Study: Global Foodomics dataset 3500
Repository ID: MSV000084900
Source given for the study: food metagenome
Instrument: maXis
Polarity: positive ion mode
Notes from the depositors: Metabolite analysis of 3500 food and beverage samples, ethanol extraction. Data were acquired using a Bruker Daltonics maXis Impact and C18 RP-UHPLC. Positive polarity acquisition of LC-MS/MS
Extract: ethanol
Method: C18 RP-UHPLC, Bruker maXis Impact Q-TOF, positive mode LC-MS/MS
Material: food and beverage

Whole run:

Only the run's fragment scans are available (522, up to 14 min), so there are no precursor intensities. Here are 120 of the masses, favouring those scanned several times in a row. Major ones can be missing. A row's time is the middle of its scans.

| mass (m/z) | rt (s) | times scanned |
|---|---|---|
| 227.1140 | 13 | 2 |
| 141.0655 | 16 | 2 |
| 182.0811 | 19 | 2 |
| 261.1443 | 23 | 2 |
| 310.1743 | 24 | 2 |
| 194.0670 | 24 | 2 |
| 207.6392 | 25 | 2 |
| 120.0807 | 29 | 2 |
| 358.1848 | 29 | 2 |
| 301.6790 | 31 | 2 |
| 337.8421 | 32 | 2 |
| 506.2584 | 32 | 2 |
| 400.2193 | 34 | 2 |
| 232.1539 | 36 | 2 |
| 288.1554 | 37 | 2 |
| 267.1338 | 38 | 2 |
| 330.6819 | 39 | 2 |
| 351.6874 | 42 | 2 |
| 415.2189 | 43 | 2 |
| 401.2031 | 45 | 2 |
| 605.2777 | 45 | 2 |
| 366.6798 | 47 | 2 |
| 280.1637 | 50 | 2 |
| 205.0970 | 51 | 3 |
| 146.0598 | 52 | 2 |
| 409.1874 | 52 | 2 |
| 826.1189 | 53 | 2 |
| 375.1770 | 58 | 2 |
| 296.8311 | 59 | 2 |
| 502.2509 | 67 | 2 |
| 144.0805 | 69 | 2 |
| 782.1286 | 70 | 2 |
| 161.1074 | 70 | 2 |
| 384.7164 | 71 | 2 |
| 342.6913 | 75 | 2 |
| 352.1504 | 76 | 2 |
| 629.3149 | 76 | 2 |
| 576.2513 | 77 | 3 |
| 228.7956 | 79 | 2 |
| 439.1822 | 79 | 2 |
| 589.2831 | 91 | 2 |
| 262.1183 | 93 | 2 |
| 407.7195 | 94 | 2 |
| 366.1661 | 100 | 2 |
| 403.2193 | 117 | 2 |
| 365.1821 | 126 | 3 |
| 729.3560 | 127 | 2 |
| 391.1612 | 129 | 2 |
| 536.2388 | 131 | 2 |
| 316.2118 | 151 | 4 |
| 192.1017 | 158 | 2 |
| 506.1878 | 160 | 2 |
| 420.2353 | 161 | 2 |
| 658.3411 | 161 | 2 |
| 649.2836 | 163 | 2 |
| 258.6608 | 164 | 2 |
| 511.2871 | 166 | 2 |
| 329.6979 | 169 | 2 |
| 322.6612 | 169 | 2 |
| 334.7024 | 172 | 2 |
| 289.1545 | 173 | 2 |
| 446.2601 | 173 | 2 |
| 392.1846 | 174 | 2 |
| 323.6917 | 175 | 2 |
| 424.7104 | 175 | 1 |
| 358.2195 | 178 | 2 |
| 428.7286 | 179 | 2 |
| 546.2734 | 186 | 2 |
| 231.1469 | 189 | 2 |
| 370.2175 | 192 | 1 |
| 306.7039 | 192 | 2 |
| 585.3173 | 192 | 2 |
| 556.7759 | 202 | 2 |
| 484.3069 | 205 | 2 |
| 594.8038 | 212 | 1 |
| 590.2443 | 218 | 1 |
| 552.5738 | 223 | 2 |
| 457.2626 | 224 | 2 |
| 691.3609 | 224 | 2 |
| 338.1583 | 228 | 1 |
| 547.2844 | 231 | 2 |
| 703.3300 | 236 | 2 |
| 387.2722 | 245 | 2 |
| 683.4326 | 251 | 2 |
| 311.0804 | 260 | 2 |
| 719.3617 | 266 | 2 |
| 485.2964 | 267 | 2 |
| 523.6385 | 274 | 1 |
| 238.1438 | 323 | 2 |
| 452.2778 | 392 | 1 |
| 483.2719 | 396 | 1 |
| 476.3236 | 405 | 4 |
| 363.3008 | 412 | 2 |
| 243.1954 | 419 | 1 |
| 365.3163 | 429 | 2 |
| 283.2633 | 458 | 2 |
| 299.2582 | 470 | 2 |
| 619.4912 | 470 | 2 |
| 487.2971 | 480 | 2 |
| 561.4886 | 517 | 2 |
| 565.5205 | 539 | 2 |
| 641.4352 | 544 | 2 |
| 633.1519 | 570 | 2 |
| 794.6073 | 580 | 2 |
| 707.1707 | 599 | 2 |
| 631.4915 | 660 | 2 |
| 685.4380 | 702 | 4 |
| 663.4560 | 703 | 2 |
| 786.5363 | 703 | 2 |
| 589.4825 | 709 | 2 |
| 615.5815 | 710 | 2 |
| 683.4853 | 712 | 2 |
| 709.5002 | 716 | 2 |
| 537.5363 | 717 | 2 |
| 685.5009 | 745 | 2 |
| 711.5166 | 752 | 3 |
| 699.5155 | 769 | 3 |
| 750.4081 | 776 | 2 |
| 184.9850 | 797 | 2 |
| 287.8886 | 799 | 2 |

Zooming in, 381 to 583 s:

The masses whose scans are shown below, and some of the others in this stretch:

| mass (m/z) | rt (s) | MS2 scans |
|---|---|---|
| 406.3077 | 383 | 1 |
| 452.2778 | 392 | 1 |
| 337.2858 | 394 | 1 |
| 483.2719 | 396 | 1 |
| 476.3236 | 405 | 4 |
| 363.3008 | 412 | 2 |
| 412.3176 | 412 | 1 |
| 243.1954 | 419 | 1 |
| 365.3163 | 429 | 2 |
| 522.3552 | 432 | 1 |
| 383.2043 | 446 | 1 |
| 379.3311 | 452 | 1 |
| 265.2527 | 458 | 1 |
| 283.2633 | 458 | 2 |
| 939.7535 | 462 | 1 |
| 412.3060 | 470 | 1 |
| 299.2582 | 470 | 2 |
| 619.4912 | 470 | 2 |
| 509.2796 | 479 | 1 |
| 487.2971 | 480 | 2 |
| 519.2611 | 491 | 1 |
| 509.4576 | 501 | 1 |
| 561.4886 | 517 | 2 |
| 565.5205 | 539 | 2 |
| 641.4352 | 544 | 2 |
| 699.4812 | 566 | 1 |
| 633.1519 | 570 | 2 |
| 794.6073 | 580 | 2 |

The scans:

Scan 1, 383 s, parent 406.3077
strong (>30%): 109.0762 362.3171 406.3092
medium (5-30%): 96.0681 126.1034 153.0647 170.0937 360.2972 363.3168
Mass differences fit CO2 to 362.3171. By mass alone: 109.0762 C6H9N2+.

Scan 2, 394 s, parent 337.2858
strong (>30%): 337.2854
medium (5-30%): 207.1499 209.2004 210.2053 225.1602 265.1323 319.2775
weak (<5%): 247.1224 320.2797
Formula candidates: C20H37N2O2+, score 0.86. If right, neutral C20H36N2O2, [M+H]+. Under C20H37N2O2+: assigned ions: 225.1602 C12H21N2O2+, 209.2004 C13H25N2+, 207.1499 C12H19N2O+.

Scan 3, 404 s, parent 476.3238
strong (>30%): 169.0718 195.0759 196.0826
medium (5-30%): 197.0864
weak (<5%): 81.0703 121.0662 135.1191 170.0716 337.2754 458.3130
No confident match or formula.

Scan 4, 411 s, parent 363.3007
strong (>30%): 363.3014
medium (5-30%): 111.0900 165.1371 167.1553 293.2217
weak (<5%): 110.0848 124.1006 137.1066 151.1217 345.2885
Mass differences fit H2O to 345.2885. By mass alone: 137.1066 C8H13N2+.

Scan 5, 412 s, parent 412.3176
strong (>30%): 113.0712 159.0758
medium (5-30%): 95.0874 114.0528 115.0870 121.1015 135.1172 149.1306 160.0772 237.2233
A weak lead: FA 16:1 amide of citrulline, C22H41N3O4, [M+H]+. (p = 0.67)

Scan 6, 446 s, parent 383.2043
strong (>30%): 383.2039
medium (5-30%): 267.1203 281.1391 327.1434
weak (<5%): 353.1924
Mass differences fit CH2O to 353.1924. Best ion formula, uncertain: C18H32NaO7+. (p = 0.81) Likely class: Carboxylic acids and derivatives.

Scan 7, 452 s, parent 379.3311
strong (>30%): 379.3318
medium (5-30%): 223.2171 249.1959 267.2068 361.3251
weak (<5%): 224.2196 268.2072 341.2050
Formula candidates: C23H43N2O2+, score 0.45.

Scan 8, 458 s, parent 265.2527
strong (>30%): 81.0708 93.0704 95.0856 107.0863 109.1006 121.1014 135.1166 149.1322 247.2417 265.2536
The ion is C18H33O+. (p = 1.00)

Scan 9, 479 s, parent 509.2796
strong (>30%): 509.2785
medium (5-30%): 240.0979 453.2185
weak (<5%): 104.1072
The ion is C29H43NaO4P+. This ion alone may not settle the call.

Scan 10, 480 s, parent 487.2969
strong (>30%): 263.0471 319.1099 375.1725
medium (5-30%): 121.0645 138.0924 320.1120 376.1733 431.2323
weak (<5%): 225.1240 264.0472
Mass differences fit C4H8 to 431.2323. [M+H]+ of C29H43O4P; best candidate, uncertain: CC(C)(C)c1cc2c(c(C(C)(C)C)c1)OP(=O)(O)Oc1c(cc(C(C)(C)C)cc1C(C)(C)C)C2. (p = 0.57).
Ranked candidates for C29H43O4P [M+H]+: CC(C)(C)c1cc2c(c(C(C)(C)C)c1)OP(=O)(O)Oc1c(cc(C(C)(C)C)cc1C(C)(C)C)C2 (0.57) | something else (0.43)

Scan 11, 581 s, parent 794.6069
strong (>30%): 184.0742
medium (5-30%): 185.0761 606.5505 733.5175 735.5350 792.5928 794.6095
Best ion formula, uncertain: C46H85NO7P+. This ion alone may not settle the call.

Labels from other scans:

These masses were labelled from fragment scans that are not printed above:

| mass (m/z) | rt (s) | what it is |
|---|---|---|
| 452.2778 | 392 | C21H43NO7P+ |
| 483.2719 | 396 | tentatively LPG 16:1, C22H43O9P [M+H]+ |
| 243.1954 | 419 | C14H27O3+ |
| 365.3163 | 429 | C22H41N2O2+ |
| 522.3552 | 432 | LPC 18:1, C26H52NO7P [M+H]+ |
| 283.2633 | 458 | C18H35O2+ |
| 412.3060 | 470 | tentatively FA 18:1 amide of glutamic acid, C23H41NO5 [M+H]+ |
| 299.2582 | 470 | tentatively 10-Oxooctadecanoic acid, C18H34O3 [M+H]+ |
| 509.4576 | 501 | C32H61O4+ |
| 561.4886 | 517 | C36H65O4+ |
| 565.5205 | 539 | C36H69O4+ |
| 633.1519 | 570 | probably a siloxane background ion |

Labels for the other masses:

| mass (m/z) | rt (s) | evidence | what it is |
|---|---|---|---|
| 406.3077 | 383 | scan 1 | not assigned |
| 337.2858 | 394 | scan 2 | not assigned |
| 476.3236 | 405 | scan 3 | not assigned |
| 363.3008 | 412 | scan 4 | not assigned |
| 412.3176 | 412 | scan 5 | tentatively FA 16:1 amide of citrulline, C22H41N3O4 [M+H]+ |
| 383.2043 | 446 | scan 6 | tentatively C18H32NaO7+ |
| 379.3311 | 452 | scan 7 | not assigned |
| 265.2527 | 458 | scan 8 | C18H33O+ |
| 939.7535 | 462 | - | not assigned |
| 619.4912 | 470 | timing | probably [2M+Na]+ of the molecule that gives 299.2582 (tentatively 10-Oxooctadecanoic acid) |
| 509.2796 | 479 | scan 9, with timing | probably [M+Na]+ of the molecule that gives 487.2971 (C29H43O4P), usually a lab contaminant |
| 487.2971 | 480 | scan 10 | tentatively CC(C)(C)c1cc2c(c(C(C)(C)C)c1)OP(=O)(O)Oc1c(cc(C(C)(C)C)cc1C(C)(C)C)C2, C29H43O4P [M+H]+, usually a lab contaminant |
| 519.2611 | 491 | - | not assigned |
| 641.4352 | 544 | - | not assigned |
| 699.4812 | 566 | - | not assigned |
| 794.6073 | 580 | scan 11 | tentatively C46H85NO7P+ |

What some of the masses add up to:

- At 470 s, 2 masses probably come from one molecule, tentatively 10-Oxooctadecanoic acid (C18H34O3): 299.2582 [M+H]+ and 619.4912 [2M+Na]+.
- At 480 s, 2 masses probably come from one molecule, tentatively CC(C)(C)c1cc2c(c(C(C)(C)C)c1)OP(=O)(O)Oc1c(cc(C(C)(C)C)cc1C(C)(C)C)C2 (C29H43O4P), usually a lab contaminant: 487.2971 [M+H]+ and 509.2796 [M+Na]+.